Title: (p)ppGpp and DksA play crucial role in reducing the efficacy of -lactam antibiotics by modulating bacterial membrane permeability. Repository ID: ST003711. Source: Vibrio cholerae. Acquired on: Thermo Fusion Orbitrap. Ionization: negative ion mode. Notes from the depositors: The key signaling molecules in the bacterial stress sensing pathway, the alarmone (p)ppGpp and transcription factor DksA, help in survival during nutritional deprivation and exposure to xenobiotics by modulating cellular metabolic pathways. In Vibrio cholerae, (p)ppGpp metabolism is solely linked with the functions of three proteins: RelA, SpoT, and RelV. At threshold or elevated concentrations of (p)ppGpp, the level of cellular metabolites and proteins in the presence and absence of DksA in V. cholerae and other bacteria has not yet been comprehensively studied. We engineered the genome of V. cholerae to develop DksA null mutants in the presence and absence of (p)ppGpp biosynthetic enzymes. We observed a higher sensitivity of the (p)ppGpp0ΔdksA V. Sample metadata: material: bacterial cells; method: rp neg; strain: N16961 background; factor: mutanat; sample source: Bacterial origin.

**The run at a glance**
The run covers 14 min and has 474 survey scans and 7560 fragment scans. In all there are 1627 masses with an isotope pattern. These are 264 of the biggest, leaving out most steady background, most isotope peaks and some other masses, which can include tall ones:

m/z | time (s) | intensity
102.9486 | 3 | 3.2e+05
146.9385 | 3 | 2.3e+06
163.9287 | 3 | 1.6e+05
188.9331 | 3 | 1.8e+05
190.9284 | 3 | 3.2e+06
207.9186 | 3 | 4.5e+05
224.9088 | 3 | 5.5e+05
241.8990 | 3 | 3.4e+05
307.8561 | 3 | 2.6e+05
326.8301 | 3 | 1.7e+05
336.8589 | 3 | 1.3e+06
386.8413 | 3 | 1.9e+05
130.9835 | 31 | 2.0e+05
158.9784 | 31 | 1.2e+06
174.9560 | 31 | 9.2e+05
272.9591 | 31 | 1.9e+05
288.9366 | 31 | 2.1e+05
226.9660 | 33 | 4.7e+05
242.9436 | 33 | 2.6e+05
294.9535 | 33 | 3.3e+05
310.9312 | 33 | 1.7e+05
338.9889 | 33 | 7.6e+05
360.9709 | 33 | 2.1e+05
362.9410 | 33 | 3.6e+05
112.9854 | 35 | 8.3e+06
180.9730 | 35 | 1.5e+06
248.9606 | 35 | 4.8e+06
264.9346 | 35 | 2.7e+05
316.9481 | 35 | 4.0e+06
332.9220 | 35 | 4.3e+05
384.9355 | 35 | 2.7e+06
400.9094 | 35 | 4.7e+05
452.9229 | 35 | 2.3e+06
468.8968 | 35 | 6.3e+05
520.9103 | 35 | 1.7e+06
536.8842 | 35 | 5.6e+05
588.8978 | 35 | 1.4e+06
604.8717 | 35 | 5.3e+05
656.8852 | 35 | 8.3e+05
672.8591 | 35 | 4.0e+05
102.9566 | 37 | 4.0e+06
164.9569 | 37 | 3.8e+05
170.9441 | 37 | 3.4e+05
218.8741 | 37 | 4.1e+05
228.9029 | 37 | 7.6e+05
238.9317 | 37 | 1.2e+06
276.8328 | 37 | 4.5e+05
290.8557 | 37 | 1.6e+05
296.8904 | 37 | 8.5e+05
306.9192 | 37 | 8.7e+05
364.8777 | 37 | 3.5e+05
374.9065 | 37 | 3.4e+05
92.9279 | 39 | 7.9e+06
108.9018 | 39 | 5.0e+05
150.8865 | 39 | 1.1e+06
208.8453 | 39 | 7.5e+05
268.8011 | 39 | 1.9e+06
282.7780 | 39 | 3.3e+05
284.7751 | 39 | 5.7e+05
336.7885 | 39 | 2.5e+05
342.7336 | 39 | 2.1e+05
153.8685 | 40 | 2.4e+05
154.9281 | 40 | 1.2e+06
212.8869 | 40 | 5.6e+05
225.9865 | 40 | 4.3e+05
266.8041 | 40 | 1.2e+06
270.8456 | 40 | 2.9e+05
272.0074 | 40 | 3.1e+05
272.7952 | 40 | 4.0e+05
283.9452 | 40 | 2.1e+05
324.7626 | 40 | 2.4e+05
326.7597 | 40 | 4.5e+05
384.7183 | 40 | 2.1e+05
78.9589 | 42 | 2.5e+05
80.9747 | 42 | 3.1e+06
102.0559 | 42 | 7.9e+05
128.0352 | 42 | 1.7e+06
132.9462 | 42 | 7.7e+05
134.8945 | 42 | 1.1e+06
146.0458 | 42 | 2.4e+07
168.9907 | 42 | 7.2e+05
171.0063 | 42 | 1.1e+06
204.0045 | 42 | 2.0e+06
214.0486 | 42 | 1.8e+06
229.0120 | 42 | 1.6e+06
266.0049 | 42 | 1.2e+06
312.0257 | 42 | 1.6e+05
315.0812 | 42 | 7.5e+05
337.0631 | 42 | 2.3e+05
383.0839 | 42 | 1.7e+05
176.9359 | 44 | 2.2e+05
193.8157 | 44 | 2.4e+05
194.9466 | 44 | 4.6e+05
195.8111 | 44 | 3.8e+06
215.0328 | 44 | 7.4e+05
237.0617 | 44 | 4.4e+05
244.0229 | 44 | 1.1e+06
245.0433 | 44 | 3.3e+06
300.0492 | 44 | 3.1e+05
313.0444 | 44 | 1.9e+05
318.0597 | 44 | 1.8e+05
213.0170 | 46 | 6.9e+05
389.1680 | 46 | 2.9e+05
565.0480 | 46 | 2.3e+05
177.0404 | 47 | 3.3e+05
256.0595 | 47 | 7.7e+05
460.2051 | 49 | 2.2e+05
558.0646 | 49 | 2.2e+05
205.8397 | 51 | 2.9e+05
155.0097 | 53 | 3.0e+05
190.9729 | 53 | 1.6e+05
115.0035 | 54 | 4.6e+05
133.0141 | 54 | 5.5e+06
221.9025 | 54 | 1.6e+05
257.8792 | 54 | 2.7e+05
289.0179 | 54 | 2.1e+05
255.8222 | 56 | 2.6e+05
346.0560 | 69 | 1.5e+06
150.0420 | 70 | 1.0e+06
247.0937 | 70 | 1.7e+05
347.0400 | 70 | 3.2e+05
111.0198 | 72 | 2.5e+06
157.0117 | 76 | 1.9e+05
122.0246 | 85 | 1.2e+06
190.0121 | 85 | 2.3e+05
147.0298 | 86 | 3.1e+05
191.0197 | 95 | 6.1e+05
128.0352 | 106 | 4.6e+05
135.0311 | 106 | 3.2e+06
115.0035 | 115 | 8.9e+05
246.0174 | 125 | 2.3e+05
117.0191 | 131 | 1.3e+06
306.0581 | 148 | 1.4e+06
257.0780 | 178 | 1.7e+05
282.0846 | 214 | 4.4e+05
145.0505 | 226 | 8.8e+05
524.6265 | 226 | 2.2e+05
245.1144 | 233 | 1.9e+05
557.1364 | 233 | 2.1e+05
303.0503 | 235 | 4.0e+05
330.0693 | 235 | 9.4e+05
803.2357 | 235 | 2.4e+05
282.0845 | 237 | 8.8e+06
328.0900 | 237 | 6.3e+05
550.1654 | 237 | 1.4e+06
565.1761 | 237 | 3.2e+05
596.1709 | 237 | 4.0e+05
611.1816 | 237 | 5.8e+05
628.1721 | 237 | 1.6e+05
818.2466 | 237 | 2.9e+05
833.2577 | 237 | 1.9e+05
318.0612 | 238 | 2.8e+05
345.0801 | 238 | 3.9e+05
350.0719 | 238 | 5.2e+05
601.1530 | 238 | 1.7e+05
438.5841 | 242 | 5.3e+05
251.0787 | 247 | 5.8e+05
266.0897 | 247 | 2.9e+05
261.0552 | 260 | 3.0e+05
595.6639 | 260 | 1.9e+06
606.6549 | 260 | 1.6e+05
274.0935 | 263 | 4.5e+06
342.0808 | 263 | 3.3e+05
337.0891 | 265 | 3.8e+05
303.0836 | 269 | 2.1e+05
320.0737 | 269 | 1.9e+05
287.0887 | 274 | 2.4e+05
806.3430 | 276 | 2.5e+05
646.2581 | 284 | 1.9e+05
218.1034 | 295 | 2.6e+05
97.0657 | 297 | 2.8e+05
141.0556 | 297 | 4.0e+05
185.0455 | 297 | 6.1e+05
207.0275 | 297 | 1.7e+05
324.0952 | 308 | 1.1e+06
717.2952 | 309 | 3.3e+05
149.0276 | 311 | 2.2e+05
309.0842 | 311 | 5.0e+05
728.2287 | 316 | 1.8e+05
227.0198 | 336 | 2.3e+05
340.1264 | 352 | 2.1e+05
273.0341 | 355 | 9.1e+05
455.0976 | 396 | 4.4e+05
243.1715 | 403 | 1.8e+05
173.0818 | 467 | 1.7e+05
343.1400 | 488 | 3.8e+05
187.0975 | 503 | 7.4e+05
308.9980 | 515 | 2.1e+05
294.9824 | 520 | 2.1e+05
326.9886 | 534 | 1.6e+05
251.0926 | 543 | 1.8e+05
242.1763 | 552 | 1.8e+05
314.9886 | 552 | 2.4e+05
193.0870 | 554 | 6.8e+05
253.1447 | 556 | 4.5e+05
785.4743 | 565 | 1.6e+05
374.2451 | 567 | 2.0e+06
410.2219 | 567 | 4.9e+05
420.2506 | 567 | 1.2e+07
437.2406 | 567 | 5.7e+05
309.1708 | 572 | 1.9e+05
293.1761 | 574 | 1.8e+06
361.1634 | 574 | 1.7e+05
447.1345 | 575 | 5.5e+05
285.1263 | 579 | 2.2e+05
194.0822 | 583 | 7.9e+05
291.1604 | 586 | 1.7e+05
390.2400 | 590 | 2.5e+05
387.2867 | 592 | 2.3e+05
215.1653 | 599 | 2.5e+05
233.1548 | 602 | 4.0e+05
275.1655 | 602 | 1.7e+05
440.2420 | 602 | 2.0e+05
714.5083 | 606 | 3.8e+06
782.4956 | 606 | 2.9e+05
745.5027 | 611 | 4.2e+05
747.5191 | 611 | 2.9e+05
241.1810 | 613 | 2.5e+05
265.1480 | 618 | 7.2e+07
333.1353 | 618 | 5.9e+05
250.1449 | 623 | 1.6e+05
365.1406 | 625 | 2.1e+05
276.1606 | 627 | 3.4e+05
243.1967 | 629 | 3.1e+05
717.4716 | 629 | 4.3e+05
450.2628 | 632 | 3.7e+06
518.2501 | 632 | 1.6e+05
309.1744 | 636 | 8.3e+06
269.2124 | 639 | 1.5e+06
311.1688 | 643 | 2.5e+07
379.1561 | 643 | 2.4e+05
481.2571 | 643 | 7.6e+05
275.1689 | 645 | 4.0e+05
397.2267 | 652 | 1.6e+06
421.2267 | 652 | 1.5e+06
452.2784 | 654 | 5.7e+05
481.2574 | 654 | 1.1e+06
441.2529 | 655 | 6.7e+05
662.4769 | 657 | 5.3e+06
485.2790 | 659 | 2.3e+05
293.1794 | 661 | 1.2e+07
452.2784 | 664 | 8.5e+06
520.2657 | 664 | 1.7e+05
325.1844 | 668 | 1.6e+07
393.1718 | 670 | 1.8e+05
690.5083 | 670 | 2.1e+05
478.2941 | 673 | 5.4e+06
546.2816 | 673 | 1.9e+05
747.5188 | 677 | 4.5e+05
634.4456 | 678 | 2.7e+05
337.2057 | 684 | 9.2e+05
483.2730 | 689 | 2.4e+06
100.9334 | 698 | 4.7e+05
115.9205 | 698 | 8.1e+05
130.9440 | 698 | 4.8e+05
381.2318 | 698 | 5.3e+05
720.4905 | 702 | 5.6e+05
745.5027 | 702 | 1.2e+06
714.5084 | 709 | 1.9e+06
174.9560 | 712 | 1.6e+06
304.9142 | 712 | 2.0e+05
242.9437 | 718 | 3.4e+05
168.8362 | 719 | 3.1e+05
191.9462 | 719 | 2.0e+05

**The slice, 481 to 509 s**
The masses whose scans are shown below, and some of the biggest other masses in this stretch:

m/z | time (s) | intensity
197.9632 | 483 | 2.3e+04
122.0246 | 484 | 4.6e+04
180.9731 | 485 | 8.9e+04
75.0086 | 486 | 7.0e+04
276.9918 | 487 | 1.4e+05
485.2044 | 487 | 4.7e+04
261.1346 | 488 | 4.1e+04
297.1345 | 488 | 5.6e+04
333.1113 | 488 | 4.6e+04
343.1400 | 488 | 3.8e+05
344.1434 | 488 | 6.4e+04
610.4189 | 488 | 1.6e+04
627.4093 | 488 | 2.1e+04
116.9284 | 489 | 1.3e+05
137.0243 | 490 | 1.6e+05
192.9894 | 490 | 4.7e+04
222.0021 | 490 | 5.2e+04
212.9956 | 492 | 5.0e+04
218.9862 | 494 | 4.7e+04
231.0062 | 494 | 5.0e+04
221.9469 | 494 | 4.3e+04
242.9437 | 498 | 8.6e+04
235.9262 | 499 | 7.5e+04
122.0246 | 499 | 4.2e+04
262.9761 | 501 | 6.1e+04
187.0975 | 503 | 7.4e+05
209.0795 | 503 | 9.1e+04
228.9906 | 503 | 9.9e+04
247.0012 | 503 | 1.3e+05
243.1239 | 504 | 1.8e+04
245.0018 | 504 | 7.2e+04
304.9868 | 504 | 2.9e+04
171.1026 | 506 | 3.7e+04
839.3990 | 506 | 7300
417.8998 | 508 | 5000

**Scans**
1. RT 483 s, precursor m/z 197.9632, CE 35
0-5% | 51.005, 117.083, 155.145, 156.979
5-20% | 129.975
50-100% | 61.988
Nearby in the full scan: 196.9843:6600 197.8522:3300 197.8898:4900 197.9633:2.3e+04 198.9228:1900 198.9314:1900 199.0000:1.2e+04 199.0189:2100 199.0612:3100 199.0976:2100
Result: Formula candidates: C4H5ClNO4S-, score 0.26.

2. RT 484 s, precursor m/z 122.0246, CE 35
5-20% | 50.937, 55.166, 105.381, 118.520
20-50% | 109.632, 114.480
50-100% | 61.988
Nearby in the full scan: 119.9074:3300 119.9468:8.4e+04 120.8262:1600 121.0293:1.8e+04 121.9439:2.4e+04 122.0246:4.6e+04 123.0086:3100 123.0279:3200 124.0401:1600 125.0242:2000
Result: Best ion formula, uncertain: C6H4NO2-. Much of the strong signal is not assigned to this ion.

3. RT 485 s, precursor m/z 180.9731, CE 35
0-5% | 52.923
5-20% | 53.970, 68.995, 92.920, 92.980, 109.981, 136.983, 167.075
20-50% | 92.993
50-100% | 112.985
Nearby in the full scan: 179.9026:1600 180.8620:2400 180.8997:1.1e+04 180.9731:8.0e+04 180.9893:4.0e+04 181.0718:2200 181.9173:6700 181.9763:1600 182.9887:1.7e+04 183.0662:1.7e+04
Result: [M-H+HCOONa]- of C2HF3O2, probably Trifluoroacetic acid, O=C(O)C(F)(F)F. Another ion of the same compound would help confirm this.
Peaks:
68.995: CF3-
112.985: C2F3O2-
136.983: C2HF3NaO2-

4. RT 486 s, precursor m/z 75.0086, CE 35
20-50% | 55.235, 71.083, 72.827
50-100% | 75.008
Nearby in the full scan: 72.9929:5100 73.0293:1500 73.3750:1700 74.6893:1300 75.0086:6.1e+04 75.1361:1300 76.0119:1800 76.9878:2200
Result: Best ion formula, uncertain: C2H3O3-. A better scan would help confirm this.

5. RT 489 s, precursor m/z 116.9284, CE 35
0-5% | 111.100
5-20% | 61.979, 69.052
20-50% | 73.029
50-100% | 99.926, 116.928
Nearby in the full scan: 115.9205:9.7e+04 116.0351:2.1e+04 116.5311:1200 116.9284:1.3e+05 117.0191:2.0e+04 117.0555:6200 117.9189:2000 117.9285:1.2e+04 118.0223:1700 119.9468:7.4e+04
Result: Reads as inorganic or metal-containing ion. A better scan would help confirm this.

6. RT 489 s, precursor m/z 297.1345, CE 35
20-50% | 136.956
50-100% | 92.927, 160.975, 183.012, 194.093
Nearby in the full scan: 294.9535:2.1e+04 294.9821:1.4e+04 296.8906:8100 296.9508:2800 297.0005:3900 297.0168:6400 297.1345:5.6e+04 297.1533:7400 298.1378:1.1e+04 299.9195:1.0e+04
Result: Ion formula C15H21O6-; adduct and structure open. A better scan would help confirm this. Much of the strong signal is not assigned to this ion.

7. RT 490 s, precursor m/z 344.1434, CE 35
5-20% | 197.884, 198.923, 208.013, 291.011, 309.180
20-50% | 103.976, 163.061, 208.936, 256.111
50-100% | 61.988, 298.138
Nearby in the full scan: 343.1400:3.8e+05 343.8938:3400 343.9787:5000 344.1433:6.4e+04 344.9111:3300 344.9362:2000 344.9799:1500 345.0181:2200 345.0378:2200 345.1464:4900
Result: Ion formula C16H23O8-; adduct and structure open. The selected precursor is its M+1 isotope peak.

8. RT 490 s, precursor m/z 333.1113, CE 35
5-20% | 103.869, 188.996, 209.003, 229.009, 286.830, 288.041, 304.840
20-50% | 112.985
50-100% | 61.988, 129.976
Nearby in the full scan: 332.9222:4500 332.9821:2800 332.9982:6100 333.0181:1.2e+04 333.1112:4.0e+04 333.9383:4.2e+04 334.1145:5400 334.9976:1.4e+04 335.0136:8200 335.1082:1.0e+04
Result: Elutes with scan 6, and the two masses fit one molecule, C15H22O6, as [M-H]- there and [M+Cl]- here. So this ion is probably C15H22ClO6-.

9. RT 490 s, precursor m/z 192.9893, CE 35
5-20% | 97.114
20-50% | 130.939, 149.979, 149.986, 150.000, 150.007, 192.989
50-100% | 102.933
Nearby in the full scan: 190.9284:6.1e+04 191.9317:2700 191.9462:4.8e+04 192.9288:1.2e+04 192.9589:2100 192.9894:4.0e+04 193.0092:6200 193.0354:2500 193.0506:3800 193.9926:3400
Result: Reads as inorganic or metal-containing ion.

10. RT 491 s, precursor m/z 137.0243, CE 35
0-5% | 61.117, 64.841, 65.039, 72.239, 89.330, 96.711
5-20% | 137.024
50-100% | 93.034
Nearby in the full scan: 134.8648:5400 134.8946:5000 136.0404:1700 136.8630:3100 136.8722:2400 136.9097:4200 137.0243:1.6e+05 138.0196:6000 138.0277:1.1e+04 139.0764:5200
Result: Tentatively Salicylic acid, O=C(O)c1ccccc1O (C7H6O3, [M-H]-).
Peaks:
65.039: C5H5-
93.034: C6H5O-
137.024: precursor
Possible structures for C7H6O3 [M-H]- (probability):
Salicylic acid, O=C(O)c1ccccc1O 0.54
4-Hydroxybenzoic acid, O=C(O)c1ccc(O)cc1 0.13
5-oxocyclohexa-1,3-diene-1-carboxylic acid, O=C1C=CC=C(C(=O)O)C1 0.04
not listed 0.29

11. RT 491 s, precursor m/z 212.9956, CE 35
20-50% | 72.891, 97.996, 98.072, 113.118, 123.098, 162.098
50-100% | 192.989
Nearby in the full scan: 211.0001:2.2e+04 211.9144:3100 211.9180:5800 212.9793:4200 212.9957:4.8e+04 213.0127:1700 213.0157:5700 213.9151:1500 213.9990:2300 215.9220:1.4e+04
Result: Mass differences fit HF to 192.989.

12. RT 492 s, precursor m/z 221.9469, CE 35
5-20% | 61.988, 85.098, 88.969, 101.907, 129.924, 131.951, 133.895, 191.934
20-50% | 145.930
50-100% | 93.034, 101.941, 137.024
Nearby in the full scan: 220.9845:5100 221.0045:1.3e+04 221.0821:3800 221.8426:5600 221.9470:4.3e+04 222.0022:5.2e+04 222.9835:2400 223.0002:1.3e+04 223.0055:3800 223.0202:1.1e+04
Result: Reads as metal adduct ion. The spectrum may be mixed.

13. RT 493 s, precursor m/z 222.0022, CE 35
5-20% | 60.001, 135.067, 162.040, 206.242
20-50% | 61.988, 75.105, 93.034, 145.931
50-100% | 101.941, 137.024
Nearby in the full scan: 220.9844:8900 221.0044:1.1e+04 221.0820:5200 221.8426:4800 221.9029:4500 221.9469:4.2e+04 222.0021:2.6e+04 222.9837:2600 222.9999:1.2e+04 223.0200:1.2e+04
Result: Not annotated. The spectrum may be mixed.

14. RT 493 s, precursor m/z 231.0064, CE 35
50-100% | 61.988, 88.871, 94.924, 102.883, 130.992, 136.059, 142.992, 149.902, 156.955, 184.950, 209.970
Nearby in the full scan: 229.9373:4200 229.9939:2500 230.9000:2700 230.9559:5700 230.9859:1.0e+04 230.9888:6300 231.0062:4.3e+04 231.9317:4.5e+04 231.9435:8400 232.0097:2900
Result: Reads as inorganic or metal-containing ion.

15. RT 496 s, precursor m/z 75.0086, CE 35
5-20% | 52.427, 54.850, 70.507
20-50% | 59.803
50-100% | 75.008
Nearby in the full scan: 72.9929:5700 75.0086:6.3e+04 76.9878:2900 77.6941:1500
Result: Best ion formula, uncertain: C2H3O3-. A better scan would help confirm this.

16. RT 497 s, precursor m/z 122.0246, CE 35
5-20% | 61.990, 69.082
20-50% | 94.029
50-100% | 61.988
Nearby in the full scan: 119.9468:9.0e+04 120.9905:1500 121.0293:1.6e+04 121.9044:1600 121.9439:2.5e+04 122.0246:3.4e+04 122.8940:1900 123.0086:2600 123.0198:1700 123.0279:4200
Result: Best ion formula, uncertain: C6H4NO2-. A better scan would help confirm this. Much of the strong signal is not assigned to this ion.

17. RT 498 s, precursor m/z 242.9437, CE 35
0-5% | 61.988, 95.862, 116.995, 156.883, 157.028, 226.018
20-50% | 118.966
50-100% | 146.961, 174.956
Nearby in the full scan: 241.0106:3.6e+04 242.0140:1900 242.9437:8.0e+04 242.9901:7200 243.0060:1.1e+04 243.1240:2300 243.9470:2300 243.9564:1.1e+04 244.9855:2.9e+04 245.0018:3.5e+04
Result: Reads as inorganic or metal-containing ion. A better scan would help confirm this.

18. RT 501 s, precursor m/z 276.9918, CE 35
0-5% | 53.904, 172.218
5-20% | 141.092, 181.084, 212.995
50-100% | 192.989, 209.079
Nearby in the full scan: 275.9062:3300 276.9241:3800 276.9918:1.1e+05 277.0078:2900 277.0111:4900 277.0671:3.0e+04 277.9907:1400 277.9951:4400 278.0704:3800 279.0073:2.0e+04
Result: C6H4F6NaO4-; most likely C5H4F6O2 as [M-H+HCOONa]-. No structure assigned. Another ion of the same compound would help confirm this.
Peaks:
192.989: C5H2F4NaO2-
212.995: C5H3F5NaO2-

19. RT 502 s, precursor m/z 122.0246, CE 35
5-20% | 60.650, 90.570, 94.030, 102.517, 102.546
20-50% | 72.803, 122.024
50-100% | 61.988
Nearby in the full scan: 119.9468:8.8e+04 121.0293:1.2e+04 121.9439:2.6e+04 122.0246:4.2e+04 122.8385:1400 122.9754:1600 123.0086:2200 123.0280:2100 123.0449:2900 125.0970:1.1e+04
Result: Best ion formula, uncertain: C6H4NO2-. Much of the strong signal is not assigned to this ion.

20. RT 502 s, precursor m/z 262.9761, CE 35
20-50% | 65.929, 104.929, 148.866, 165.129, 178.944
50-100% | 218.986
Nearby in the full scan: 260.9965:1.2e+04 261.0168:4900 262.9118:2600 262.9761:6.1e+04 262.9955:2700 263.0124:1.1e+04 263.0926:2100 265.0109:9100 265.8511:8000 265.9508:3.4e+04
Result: Reads as inorganic or metal-containing ion.

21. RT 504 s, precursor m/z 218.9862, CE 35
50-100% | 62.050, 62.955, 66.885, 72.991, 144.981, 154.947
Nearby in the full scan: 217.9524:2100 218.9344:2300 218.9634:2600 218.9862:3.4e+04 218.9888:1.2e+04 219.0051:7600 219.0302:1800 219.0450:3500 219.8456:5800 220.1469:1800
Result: Reads as inorganic or metal-containing ion.

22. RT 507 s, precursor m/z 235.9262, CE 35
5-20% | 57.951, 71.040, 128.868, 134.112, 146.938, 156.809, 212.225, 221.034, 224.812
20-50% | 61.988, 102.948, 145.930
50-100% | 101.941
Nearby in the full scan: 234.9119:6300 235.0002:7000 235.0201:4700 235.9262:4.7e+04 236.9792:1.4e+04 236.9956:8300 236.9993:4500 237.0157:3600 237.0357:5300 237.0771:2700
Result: Reads as inorganic or metal-containing ion.

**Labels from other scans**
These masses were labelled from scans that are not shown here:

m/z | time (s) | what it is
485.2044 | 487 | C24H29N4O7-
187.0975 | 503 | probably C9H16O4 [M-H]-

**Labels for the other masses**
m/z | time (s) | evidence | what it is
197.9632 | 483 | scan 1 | unknown
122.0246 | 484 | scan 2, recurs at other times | tentatively C6H4NO2- (the spectrum may be mixed) (perhaps background, or a peak's tail)
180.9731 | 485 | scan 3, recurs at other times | likely Trifluoroacetic acid, C2HF3O2 [M-H+HCOONa]-, usually a lab contaminant (perhaps background, or a peak's tail)
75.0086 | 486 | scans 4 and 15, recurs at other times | tentatively C2H3O3- (perhaps background, or a peak's tail)
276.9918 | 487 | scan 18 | probably C5H4F6O2 [M-H+HCOONa]-
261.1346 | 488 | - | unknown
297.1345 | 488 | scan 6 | probably C15H21O6- (the spectrum may be mixed), which with 343.1400 and 333.1113 fits [M-H]- of C15H22O6
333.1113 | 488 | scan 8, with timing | probably [M+Cl]- of the molecule that gives 297.1345 (C15H22O6)
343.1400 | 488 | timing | probably [M+HCOO]- of the molecule that gives 297.1345 (C15H22O6)
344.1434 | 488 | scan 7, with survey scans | probably an isotope peak of 343.1400
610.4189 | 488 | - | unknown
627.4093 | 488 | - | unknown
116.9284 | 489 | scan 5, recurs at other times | probably an inorganic or metal-containing ion (perhaps background, or a peak's tail)
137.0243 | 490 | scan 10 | tentatively Salicylic acid, C7H6O3 [M-H]-
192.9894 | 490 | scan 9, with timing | probably an in-source fragment of the molecule that gives 276.9918 (C5H4F6O2)
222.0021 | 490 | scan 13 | unknown
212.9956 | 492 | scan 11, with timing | probably an in-source fragment of the molecule that gives 276.9918 (C5H4F6O2)
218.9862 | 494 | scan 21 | probably an inorganic or metal-containing ion
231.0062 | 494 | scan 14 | probably an inorganic or metal-containing ion
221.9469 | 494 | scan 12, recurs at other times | probably a metal adduct ion (perhaps background, or a peak's tail)
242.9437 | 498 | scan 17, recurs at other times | probably an inorganic or metal-containing ion (perhaps background, or a peak's tail)
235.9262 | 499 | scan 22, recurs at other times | probably an inorganic or metal-containing ion (perhaps background, or a peak's tail)
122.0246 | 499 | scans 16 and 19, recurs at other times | tentatively C6H4NO2- (the spectrum may be mixed) (perhaps background, or a peak's tail)
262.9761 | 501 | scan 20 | probably an inorganic or metal-containing ion
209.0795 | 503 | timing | probably [M+Na-2H]- of the molecule that gives 187.0975 (C9H16O4)
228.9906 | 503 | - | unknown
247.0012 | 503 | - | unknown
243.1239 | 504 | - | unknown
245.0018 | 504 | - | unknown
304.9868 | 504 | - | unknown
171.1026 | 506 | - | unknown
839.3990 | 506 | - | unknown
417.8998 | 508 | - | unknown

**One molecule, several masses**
- At 487 s, 3 masses probably come from one molecule, C5H4F6O2: 276.9918 [M-H+HCOONa]-, 192.9894 fragment and 212.9956 fragment.
- At 488 s, 3 masses probably come from one molecule, C15H22O6: 297.1345 [M-H]-, 343.1400 [M+HCOO]- and 333.1113 [M+Cl]-.
- At 503 s, 2 masses probably come from one molecule, C9H16O4: 187.0975 [M-H]- and 209.0795 [M+Na-2H]-.